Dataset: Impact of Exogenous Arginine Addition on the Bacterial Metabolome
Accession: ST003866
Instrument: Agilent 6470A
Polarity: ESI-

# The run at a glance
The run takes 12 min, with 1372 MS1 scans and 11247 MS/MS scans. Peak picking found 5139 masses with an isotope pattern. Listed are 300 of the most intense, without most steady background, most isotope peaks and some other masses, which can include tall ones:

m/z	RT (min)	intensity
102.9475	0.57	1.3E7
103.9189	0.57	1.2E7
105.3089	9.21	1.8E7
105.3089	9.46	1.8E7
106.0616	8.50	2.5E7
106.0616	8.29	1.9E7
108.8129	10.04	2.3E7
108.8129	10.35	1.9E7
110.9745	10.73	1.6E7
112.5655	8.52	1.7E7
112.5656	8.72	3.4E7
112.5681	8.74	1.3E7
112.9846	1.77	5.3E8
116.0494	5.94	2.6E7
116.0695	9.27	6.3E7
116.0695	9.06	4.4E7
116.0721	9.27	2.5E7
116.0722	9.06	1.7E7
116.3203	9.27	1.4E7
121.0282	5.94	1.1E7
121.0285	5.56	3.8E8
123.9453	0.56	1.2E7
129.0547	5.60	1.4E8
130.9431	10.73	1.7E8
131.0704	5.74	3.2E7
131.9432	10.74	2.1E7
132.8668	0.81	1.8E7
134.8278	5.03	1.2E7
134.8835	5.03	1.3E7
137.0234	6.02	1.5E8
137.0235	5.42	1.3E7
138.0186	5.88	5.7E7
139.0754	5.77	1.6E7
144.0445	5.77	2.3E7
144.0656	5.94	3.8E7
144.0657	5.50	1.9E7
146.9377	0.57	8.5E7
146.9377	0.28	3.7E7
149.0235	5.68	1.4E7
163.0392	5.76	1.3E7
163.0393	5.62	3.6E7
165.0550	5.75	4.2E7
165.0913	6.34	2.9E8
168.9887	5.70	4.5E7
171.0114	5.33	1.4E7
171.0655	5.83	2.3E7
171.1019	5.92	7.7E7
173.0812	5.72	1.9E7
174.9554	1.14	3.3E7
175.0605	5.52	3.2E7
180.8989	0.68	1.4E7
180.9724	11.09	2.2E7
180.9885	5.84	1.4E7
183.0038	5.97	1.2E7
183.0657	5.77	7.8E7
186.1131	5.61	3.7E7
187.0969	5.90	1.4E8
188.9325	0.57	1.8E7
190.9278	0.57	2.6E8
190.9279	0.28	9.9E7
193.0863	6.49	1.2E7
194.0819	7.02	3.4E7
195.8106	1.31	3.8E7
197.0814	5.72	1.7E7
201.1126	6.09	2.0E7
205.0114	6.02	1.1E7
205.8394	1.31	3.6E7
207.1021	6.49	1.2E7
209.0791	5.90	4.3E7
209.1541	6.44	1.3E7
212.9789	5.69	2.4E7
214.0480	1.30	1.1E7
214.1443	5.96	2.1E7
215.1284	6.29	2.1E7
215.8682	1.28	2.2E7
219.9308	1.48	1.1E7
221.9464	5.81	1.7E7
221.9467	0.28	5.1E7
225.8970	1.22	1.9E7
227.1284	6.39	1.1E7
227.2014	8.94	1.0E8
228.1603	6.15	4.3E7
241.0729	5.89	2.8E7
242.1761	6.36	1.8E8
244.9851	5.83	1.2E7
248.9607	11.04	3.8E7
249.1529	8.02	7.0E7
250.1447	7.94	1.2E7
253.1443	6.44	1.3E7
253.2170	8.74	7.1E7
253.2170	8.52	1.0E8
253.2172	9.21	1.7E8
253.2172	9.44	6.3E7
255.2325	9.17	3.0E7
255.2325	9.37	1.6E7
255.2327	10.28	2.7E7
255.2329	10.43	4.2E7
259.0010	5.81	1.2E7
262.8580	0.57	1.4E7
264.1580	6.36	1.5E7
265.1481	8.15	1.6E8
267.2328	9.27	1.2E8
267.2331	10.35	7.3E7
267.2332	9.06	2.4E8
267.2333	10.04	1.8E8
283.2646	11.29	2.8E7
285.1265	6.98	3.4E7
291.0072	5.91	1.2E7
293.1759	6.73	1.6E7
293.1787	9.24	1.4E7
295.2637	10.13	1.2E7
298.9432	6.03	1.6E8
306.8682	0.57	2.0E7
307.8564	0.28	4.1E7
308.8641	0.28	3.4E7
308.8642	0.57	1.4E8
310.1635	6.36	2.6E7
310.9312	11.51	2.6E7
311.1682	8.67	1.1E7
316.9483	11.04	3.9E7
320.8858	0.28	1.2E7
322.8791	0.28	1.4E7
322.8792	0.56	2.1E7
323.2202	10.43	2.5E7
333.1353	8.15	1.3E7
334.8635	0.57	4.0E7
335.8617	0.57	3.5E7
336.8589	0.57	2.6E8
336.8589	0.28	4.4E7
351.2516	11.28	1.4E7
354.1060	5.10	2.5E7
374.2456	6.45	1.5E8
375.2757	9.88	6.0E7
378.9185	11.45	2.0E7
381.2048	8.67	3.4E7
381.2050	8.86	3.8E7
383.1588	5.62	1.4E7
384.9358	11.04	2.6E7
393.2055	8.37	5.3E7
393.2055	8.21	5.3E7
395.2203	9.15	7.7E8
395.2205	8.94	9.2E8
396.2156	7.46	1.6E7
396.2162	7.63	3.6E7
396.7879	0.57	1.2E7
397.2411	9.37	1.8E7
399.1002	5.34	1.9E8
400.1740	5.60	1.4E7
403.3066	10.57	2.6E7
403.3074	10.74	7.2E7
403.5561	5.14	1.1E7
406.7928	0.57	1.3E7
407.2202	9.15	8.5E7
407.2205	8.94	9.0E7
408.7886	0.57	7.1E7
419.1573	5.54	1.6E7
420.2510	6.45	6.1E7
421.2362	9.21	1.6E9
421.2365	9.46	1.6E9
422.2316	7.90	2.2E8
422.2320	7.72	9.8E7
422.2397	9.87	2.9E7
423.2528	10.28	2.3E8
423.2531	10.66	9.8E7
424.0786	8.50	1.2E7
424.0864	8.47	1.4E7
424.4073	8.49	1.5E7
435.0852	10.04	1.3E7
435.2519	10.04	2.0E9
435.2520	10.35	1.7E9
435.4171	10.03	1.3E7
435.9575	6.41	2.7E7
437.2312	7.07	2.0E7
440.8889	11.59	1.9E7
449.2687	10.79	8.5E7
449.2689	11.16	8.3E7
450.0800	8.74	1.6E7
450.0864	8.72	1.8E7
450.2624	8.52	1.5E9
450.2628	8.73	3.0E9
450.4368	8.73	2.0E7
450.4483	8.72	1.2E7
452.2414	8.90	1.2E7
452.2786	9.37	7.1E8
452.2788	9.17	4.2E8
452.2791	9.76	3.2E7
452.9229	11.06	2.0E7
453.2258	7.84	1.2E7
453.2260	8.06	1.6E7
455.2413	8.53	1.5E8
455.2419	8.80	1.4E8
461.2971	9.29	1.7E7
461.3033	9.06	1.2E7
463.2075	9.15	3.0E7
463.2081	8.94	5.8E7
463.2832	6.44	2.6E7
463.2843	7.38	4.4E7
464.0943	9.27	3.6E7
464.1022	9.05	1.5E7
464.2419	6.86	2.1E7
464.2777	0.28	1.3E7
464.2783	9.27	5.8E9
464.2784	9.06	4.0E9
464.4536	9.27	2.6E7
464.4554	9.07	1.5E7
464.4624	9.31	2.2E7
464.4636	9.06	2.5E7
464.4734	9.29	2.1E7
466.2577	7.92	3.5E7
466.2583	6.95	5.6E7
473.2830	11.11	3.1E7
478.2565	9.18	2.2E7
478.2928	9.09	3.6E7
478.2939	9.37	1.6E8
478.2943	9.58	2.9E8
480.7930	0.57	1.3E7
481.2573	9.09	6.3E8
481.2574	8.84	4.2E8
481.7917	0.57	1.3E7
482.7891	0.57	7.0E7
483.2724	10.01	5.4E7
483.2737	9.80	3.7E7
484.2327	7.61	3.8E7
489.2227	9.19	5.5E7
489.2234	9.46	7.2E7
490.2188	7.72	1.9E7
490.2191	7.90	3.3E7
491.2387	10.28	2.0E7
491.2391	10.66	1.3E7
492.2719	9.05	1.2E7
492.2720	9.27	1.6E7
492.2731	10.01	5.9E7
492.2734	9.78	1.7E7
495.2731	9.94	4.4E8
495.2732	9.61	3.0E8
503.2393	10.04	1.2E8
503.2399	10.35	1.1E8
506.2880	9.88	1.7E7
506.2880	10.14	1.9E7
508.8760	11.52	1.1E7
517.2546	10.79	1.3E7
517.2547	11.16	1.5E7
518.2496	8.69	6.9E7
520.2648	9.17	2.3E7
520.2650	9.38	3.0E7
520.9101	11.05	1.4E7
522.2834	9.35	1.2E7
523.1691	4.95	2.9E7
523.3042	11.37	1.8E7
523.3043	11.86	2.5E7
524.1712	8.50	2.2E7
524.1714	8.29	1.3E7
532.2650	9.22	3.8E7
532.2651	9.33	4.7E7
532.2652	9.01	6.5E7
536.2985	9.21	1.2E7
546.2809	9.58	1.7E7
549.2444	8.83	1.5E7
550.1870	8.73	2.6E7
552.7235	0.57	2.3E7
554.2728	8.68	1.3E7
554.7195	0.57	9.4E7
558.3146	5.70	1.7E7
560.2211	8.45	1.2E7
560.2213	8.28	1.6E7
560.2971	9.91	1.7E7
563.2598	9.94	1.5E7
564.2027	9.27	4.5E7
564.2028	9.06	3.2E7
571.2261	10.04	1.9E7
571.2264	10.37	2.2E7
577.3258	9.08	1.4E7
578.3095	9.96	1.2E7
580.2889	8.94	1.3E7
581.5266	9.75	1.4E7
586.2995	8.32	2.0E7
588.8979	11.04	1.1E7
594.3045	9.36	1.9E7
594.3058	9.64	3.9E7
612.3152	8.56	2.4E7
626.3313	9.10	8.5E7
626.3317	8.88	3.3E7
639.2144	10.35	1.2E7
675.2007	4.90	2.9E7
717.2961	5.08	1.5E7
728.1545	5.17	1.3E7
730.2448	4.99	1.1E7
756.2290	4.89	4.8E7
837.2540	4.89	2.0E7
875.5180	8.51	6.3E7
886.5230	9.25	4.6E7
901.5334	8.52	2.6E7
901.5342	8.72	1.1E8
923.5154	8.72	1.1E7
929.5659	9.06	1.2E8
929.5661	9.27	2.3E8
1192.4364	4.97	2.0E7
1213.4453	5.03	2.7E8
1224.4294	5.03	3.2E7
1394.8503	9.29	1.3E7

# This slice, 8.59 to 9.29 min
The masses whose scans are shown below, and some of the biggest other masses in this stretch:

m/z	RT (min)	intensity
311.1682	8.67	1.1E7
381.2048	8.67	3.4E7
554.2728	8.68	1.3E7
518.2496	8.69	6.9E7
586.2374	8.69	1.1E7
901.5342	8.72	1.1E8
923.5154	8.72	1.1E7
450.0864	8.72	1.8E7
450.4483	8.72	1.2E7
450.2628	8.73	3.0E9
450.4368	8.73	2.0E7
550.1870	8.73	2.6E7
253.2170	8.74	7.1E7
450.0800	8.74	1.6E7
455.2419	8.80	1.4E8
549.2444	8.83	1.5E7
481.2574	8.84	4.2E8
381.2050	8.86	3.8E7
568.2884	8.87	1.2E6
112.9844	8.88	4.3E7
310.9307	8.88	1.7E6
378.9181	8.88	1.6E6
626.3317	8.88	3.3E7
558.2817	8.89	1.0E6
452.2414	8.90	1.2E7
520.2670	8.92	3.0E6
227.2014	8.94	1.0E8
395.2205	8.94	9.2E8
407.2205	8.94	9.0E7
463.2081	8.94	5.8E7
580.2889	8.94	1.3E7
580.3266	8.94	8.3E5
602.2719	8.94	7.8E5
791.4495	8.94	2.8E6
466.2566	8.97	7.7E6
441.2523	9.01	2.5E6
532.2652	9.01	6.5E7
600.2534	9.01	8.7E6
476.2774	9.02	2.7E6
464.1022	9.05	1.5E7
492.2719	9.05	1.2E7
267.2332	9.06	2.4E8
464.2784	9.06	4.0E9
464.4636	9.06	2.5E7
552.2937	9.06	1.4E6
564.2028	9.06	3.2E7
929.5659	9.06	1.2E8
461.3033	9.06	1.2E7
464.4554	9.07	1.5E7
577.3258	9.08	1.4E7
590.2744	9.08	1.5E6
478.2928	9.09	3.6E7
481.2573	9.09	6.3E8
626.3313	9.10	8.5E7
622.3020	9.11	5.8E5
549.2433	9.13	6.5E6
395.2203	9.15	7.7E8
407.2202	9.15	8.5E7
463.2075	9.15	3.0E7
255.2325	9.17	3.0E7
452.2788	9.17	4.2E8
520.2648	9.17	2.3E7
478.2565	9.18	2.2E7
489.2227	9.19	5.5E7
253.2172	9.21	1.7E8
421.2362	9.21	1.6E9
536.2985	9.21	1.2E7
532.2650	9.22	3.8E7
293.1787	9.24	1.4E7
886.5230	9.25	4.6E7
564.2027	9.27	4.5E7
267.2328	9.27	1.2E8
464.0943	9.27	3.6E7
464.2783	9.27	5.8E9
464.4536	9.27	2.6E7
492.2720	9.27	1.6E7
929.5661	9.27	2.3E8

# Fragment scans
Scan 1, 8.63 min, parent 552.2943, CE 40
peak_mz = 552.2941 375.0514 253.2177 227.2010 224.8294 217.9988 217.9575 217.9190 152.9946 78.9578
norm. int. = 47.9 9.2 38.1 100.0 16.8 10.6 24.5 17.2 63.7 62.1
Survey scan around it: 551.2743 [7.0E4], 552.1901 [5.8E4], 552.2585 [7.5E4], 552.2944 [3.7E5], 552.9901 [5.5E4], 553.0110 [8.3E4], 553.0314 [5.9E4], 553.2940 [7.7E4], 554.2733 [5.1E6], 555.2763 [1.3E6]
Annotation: Best ion formula, uncertain: C25H47NO10P-. (p = 0.73).
Peak formulas, by exact mass:
- 78.9578 O3P-
- 152.9946 C3H6O5P-
- 227.2010 C14H27O2-
- 552.2941 C25H47NO10P- (precursor)

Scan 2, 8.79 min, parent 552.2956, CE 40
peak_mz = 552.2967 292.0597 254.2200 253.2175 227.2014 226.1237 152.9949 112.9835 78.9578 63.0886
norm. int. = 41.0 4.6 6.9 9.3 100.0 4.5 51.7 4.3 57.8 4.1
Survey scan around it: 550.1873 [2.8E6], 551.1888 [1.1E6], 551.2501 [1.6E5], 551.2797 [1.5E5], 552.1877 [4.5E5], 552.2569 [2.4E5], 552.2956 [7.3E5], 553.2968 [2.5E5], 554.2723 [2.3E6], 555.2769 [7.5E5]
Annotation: Best ion formula, uncertain: C25H47NO10P-. (p = 0.73).
Peak formulas, by exact mass:
- 78.9578 O3P-
- 152.9949 C3H6O5P-
- 226.1237 C15H16NO-
- 227.2014 C14H27O2-
- 552.2967 C25H47NO10P- (precursor)

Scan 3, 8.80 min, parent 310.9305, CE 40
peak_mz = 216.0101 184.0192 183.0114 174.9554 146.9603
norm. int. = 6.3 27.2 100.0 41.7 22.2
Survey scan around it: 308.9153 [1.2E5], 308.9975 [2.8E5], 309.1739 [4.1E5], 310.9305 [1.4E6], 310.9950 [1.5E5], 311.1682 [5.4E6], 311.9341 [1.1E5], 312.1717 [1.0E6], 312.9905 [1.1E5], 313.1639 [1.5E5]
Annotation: Reads as inorganic or metal-containing ion. This scan alone may not settle the call. (p = 0.78) The spectrum may be mixed.

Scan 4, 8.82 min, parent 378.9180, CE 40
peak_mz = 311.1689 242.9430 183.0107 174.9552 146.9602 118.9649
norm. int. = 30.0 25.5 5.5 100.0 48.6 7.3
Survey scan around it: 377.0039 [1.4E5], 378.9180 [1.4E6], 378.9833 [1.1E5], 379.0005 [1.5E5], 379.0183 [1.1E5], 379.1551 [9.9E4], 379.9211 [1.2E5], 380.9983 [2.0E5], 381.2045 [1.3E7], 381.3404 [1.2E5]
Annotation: Reads as inorganic or metal-containing ion. (p = 0.80)

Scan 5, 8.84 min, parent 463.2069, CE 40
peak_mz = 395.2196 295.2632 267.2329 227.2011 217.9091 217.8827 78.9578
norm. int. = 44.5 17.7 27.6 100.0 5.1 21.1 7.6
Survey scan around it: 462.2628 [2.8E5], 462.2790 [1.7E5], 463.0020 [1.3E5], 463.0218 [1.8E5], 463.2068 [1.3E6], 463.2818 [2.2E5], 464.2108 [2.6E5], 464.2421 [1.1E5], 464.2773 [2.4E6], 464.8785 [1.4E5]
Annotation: Ion C19H37NaO9P-, likely [M-H+HCOONa]- of C18H37O7P; structure open. (p = 0.92). Likely class: Glycerophospholipids. Another ion of the same compound would help confirm this.
Peak formulas, by exact mass:
- 78.9578 O3P-
- 227.2011 C14H27O2-
- 395.2196 C18H36O7P- loss of CHNaO2

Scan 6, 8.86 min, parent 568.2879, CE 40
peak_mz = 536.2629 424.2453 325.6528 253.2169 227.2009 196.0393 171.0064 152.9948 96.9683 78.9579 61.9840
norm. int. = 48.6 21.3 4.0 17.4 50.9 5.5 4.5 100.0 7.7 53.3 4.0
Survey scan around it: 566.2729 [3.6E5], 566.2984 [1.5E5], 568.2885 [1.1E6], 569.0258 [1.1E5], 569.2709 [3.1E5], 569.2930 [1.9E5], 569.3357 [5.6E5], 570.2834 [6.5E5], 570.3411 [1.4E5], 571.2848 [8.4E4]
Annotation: Ion formula C25H47NO11P-; adduct and structure open. (p = 0.97). Likely class: Glycerophospholipids.
Peak formulas, by exact mass:
- 78.9579 O3P-
- 96.9683 H2O4P-
- 152.9948 C3H6O5P-
- 227.2009 C14H27O2-
- 253.2169 C16H29O2-
- 424.2453 C19H39NO7P-

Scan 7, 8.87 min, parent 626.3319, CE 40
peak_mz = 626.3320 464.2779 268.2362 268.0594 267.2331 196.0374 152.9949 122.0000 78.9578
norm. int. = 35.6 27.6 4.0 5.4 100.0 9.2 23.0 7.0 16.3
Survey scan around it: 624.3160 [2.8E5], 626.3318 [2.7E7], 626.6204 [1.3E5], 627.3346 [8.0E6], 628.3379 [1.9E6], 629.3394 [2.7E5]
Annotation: Ion C28H53NO12P-, likely [M-H]- of C28H54NO12P; structure open.

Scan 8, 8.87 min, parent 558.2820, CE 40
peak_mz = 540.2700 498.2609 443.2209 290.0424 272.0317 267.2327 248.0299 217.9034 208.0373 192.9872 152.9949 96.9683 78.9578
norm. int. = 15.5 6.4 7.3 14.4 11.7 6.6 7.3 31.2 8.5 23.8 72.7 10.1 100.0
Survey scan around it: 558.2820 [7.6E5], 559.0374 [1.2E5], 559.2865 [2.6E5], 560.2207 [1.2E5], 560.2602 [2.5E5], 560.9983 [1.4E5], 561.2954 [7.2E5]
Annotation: Likely the lipid LPS 19:1 (C25H48NO9P, [M+Na-2H]-). Another ion of the same compound would help confirm this. (p = 0.80).
Peak formulas, by exact mass:
- 78.9578 O3P-
- 96.9683 H2O4P-
- 192.9872 C3H7NaO6P-
- 267.2327 C17H31O2-
- 498.2609 C25H41NO7P-
- 540.2700 C25H44NNaO8P- loss of H2O

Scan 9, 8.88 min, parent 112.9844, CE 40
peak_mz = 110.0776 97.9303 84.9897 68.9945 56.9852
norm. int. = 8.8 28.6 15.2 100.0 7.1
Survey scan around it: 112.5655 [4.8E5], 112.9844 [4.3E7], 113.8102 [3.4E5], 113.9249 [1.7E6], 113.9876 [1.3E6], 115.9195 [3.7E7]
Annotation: Losses from the precursor: CO to 84.9897, CO2 to 68.9945. Formula: undetermined. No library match.

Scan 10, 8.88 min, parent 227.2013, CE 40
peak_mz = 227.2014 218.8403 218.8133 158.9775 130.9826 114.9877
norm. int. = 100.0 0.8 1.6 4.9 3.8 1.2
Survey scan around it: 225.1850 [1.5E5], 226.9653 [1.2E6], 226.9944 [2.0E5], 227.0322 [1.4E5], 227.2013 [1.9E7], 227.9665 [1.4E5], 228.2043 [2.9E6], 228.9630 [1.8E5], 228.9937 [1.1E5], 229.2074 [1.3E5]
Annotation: Elutes with scan 5, whose fragments include this mass, so it may be a piece broken off in the ion source. Going by this scan only: Best ion formula, uncertain: C14H27O2-. This scan alone may not settle the call.

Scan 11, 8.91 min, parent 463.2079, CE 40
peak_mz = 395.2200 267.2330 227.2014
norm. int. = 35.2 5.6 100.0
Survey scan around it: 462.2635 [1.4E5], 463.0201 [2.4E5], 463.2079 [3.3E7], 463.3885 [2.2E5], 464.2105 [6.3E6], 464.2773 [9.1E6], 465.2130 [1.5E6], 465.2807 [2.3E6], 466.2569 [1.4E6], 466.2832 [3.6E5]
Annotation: Ion C19H37NaO9P-, likely [M-H+HCOONa]- of C18H37O7P; structure open. (p = 0.92). Likely class: Glycerophospholipids. Another ion of the same compound would help confirm this.
Peak formulas, by exact mass:
- 227.2014 C14H27O2-
- 395.2200 C18H36O7P- loss of CHNaO2

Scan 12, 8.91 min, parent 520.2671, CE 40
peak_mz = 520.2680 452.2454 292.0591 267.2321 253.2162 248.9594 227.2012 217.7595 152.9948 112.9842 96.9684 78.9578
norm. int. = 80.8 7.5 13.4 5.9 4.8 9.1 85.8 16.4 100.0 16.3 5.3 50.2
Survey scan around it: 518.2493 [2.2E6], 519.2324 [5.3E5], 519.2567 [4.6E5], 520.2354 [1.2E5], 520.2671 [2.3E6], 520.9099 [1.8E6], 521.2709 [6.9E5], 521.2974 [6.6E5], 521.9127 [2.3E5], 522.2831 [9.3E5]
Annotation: Best ion formula, uncertain: C24H43NO9P-. Another ion of the same compound would help confirm this. (p = 0.85).
Peak formulas, by exact mass:
- 78.9578 O3P-
- 96.9684 H2O4P-
- 152.9948 C3H6O5P-
- 227.2012 C14H27O2-
- 253.2162 C16H29O2-
- 267.2321 C17H31O2-
- 520.2680 C24H43NO9P- (precursor)

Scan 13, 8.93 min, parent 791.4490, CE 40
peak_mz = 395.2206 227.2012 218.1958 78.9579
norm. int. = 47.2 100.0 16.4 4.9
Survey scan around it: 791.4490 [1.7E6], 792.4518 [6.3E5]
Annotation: Comes out with scan 5, and the two masses fit one molecule, C18H37O7P, as [M-H+HCOONa]- there and [2M-H]- here. The ion is then C36H73O14P2-.
Peak formulas, by exact mass:
- 78.9579 O3P-
- 227.2012 C14H27O2-
- 395.2206 C25H31O4-

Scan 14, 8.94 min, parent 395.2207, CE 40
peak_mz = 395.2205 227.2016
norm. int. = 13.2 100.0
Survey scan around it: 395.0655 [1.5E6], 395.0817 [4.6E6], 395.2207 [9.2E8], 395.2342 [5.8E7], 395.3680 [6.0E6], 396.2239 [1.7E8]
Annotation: Comes out with scan 5, and together they fit one molecule, C18H37O7P, as [M-H+HCOONa]- there and [M-H]- here. The ion is then C18H36O7P-.

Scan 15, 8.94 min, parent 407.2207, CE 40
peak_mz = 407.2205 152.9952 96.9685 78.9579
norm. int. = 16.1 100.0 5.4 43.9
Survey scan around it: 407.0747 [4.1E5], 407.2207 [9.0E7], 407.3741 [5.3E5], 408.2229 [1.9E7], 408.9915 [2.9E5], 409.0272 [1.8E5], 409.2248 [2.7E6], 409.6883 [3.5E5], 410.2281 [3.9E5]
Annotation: [M-H]- of LPA 16:1, C19H37O7P. (p = 0.96).
Peak formulas, by exact mass:
- 78.9579 O3P-
- 96.9685 H2O4P-
- 152.9952 C3H6O5P-
- 407.2205 C19H36O7P- (precursor)

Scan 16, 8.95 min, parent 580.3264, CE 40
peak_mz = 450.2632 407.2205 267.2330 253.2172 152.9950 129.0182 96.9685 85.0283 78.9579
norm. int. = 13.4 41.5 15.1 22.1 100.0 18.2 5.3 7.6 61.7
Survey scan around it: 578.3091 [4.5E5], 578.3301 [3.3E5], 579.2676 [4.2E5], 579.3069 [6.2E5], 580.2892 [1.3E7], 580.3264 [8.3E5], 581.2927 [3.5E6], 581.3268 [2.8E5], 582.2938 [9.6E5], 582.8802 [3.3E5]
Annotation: Ion formula C27H51NO10P-; adduct and structure open. Another ion of the same compound would help confirm this. (p = 0.91).
Peak formulas, by exact mass:
- 78.9579 O3P-
- 85.0283 C4H5O2-
- 96.9685 H2O4P-
- 129.0182 C5H5O4-
- 152.9950 C3H6O5P-
- 253.2172 C16H29O2-

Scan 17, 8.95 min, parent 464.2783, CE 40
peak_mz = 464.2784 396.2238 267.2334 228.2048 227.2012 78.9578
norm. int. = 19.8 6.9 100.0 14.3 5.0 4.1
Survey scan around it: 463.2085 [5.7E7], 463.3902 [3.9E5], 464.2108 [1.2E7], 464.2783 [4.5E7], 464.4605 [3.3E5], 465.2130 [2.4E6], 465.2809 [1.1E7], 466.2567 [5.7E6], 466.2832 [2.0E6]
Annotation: [M-H]- of LPE 17:1, C22H44NO7P (rule-based lipid annotation).
Peak formulas, by exact mass:
- 78.9578 O3P-
- 227.2012 C14H27O2-
- 464.2784 C22H43NO7P- (precursor)

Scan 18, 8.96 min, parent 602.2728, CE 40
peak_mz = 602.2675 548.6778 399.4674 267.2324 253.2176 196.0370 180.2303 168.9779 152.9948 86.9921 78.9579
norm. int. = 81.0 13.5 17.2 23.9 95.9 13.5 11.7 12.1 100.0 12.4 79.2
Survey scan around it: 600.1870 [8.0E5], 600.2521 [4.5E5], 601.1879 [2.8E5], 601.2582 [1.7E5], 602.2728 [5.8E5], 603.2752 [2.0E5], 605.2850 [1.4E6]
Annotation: Ion C26H46NNaO11P-, likely [M+Na-2H]- of C26H48NO11P; structure open. Another ion of the same compound would help confirm this. (p = 0.71).
Peak formulas, by exact mass:
- 78.9579 O3P-
- 267.2324 C17H31O2-
- 602.2675 C26H46NNaO11P- (precursor)

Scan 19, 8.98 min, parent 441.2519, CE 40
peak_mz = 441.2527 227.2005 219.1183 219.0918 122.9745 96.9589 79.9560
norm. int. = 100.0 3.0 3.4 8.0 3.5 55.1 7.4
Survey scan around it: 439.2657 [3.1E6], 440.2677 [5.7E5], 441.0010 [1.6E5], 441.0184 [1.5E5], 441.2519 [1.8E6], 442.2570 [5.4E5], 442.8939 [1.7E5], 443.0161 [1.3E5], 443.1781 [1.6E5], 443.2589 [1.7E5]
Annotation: [M-H]- of C20H42O8S; a weak lead is CCCCCCCCCCCCOCCOCCOCCOCCOS(=O)(=O)O or something close to it. (p = 0.57). Likely class: Organic sulfuric acids and derivatives.
Peak formulas, by exact mass:
- 96.9589 HO4S-
- 122.9745 C2H3O4S-
- 227.2005 C14H27O2-
- 441.2527 C20H41O8S- (precursor)

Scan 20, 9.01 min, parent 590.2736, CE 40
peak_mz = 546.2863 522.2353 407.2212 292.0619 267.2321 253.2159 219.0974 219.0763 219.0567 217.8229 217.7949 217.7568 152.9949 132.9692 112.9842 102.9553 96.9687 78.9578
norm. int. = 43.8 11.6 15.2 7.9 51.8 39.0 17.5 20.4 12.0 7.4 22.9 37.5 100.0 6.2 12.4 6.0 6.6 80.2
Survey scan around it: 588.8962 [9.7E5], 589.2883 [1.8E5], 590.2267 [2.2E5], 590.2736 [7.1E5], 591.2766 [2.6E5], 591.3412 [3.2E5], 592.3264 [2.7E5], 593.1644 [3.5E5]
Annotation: Best ion formula, uncertain: C27H45NO11P-. (p = 0.54).
Peak formulas, by exact mass:
- 78.9578 O3P-
- 96.9687 H2O4P-
- 132.9692 C3H2O4P-
- 152.9949 C3H6O5P-
- 253.2159 C16H29O2-
- 267.2321 C17H31O2-
- 407.2212 C26H31O4-

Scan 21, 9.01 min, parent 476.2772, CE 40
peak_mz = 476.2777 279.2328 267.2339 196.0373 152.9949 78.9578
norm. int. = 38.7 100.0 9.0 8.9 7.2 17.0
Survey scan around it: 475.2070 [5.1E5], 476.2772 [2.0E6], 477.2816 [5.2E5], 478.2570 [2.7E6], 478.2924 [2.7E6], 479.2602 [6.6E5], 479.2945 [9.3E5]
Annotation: LPE 18:2, C23H44NO7P, [M-H]-; lysophosphatidylethanolamine by its class-specific fragments. Double-bond position and branching are not determined.
Peak formulas, by exact mass:
- 78.9578 O3P-
- 152.9949 C3H6O5P-
- 196.0373 C5H11NO5P-
- 279.2328 C18H31O2-
- 476.2777 C23H43NO7P- (precursor)

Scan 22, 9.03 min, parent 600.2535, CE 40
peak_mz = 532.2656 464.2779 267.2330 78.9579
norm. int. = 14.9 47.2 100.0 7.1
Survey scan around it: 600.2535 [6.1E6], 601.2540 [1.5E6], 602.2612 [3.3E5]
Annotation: Best ion formula, uncertain: C26H44NNaO11P-. Another ion of the same compound would help confirm this.

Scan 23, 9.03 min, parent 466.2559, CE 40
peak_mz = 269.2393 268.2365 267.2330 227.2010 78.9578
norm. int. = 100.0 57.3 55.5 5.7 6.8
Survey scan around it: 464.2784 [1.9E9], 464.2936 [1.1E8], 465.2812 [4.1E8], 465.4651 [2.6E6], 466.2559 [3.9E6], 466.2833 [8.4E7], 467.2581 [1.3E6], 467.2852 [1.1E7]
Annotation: Tentatively the lipid PE 16:0 (C21H42NO8P, [M-H]-). The spectrum may be mixed.

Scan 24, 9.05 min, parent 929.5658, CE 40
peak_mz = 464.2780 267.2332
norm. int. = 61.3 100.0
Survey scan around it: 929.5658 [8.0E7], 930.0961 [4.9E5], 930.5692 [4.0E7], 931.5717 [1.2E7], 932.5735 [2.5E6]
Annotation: Elutes with scan 17, and the two masses fit one molecule, C22H44NO7P, as [M-H]- there and [2M-H]- here. So this ion is probably C44H87N2O14P2-.

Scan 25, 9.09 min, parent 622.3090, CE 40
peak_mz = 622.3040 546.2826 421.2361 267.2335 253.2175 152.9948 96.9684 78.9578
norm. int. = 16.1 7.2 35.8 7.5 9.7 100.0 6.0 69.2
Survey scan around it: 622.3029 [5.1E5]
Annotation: Ion C27H49N3O11P-, likely [M-H]- of C27H50N3O11P; structure open. (p = 0.81).
Peak formulas, by exact mass:
- 78.9578 O3P-
- 96.9684 H2O4P-
- 152.9948 C3H6O5P-
- 546.2826 C26H45NO9P- loss of CH4N2O2
- 622.3040 C27H49N3O11P- (precursor)

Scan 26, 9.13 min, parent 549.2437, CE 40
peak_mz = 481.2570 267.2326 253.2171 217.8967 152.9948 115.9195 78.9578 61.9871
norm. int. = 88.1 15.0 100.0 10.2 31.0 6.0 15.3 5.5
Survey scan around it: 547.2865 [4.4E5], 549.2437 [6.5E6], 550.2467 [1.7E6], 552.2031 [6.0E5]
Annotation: Likely the lipid LPG 16:1 (C22H43O9P, [M-H+HCOONa]-). Another ion of the same compound would help confirm this. (p = 0.81).
Peak formulas, by exact mass:
- 78.9578 O3P-
- 253.2171 C16H29O2-
- 267.2326 C17H31O2-
- 481.2570 C22H42O9P- loss of CHNaO2

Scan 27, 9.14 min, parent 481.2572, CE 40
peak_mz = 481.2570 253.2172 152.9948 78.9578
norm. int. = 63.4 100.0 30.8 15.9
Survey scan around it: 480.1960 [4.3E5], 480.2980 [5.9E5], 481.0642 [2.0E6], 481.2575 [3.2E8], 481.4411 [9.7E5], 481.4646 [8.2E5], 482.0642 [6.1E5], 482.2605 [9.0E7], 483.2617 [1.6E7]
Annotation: Level 3: LPG 16:1 | C22H43O9P | [M-H]-.
Peak formulas, by exact mass:
- 78.9578 O3P-
- 152.9948 C3H6O5P-
- 253.2172 C16H29O2-
- 481.2570 C22H42O9P- (precursor)

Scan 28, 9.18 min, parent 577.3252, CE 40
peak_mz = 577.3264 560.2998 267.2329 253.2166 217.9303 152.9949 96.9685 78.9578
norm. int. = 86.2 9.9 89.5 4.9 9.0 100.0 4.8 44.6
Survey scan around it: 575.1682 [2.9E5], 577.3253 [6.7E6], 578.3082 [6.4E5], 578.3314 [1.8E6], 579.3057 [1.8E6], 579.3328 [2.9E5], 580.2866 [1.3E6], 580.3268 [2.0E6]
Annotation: Best ion formula, uncertain: C27H50N2O9P-. (p = 0.81). Likely class: Glycerophospholipids.
Peak formulas, by exact mass:
- 78.9578 O3P-
- 96.9685 H2O4P-
- 152.9949 C3H6O5P-
- 253.2166 C16H29O2-
- 577.3264 C27H50N2O9P- (precursor)

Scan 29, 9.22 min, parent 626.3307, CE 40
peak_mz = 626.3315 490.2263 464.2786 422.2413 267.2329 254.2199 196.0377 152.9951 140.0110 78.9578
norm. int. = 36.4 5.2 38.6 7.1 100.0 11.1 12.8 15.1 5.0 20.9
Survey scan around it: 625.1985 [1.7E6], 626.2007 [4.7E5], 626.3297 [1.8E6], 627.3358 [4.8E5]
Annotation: Ion formula C28H53NO12P-; adduct and structure open.

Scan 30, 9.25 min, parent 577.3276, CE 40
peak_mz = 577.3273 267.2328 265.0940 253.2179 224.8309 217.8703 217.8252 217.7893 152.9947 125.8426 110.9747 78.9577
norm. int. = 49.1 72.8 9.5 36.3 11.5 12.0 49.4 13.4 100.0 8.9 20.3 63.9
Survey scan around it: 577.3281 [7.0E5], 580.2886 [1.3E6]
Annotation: Best ion formula, uncertain: C27H50N2O9P-. (p = 0.81). Likely class: Glycerophospholipids.
Peak formulas, by exact mass:
- 78.9577 O3P-
- 152.9947 C3H6O5P-
- 265.0940 C9H18N2O5P-
- 267.2328 C17H31O2-
- 577.3273 C27H50N2O9P- (precursor)

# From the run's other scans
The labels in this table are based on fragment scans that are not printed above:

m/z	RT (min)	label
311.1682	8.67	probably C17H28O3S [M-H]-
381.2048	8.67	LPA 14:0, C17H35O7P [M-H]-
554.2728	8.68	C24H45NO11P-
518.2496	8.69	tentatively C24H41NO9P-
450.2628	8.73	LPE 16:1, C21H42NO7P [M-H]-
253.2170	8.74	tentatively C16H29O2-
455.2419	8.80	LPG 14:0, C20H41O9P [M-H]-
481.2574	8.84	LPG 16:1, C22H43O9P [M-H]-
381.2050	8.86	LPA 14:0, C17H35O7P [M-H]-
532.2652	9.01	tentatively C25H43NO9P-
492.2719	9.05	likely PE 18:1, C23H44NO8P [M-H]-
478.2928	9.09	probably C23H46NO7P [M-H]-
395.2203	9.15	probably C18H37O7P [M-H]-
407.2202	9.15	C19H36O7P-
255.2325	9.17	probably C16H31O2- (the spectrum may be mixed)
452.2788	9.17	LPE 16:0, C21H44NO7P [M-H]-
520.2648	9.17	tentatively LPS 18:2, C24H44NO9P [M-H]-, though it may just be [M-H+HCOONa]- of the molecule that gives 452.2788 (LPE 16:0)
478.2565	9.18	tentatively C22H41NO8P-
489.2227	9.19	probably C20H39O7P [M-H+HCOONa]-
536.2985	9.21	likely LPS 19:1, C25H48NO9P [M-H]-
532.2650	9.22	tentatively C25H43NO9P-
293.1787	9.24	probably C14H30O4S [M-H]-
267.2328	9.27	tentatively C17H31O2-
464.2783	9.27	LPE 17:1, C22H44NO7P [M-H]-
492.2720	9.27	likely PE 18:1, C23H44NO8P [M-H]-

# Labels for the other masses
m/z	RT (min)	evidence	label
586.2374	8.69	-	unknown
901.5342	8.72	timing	probably [2M-H]- of the molecule that gives 450.2628 (LPE 16:1)
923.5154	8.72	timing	probably [2M+Na-2H]- of the molecule that gives 450.2628 (LPE 16:1)
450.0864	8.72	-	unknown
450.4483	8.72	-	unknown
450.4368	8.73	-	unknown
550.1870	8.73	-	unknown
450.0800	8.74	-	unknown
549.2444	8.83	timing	probably [M-H+HCOONa]- of the molecule that gives 481.2574 (LPG 16:1)
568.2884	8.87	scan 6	C25H47NO11P-
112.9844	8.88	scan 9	unknown
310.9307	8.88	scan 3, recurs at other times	probably an inorganic or metal-containing ion (perhaps background, or a peak's tail)
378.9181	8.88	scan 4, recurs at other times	probably an inorganic or metal-containing ion (perhaps background, or a peak's tail)
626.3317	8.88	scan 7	probably C28H54NO12P [M-H]-
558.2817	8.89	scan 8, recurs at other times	likely LPS 19:1, C25H48NO9P [M+Na-2H]- (perhaps background, or a peak's tail)
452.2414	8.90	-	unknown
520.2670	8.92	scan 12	tentatively C24H43NO9P-
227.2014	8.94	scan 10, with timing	C14H27O2-, probably an in-source fragment of the molecule that gives 463.2081 (C18H37O7P)
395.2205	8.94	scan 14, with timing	probably [M-H]- of the molecule that gives 463.2081 (C18H37O7P)
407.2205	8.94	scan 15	LPA 16:1, C19H37O7P [M-H]-
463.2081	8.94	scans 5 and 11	probably C18H37O7P [M-H+HCOONa]-
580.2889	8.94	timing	probably [M-H]- of the molecule that gives 602.2719 (C26H48NO11P)
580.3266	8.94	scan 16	probably C27H51NO10P-
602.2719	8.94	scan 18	probably C26H48NO11P [M+Na-2H]-
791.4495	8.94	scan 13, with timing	probably [2M-H]- of the molecule that gives 463.2081 (C18H37O7P)
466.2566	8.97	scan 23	tentatively PE 16:0, C21H42NO8P [M-H]- (the spectrum may be mixed)
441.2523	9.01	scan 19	tentatively CCCCCCCCCCCCOCCOCCOCCOCCOS(=O)(=O)O or an isomer, C20H42O8S [M-H]-, usually a lab contaminant
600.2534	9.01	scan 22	tentatively C26H44NNaO11P-
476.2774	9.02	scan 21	LPE 18:2, C23H44NO7P [M-H]-
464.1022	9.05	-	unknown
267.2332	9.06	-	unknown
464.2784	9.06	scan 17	LPE 17:1, C22H44NO7P [M-H]-
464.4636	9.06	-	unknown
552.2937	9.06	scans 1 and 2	tentatively C25H47NO10P-
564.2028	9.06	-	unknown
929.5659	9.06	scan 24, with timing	probably [2M-H]- of the molecule that gives 464.2784 (LPE 17:1)
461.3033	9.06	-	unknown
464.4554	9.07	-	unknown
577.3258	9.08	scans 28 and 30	tentatively C27H50N2O9P-
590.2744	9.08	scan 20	tentatively C27H45NO11P-
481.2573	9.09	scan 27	LPG 16:1, C22H43O9P [M-H]-
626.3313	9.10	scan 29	probably C28H53NO12P-
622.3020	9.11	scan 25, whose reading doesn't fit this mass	unknown
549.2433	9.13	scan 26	likely LPG 16:1, C22H43O9P [M-H+HCOONa]-
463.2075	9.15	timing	probably [M-H+HCOONa]- of the molecule that gives 395.2203 (C18H37O7P)
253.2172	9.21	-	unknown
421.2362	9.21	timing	probably [M-H]- of the molecule that gives 489.2227 (C20H39O7P)
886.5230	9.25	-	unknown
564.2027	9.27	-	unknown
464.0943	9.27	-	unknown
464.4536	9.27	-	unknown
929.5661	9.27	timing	probably [2M-H]- of the molecule that gives 464.2783 (LPE 17:1)

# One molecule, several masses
- At 8.73 min, 3 masses probably come from one molecule, LPE 16:1 (C21H42NO7P): 450.2628 [M-H]-, 901.5342 [2M-H]- and 923.5154 [2M+Na-2H]-.
- At 8.84 min, 2 masses probably come from one molecule, LPG 16:1 (C22H43O9P): 481.2574 [M-H]- and 549.2444 [M-H+HCOONa]-.
- At 8.94 min, 4 masses probably come from one molecule, C18H37O7P: 463.2081 [M-H+HCOONa]-, 395.2205 [M-H]-, 791.4495 [2M-H]- and 227.2014 fragment.
- At 8.94 min, 2 masses probably come from one molecule, C26H48NO11P: 602.2719 [M+Na-2H]- and 580.2889 [M-H]-.
- At 9.06 min, 2 masses probably come from one molecule, LPE 17:1 (C22H44NO7P): 464.2784 [M-H]- and 929.5659 [2M-H]-.
- At 9.15 min, 2 masses probably come from one molecule, C18H37O7P: 395.2203 [M-H]- and 463.2075 [M-H+HCOONa]-.
- At 9.19 min, 2 masses probably come from one molecule, C20H39O7P: 489.2227 [M-H+HCOONa]- and 421.2362 [M-H]-.
- At 9.27 min, 2 masses probably come from one molecule, LPE 17:1 (C22H44NO7P): 464.2783 [M-H]- and 929.5661 [2M-H]-.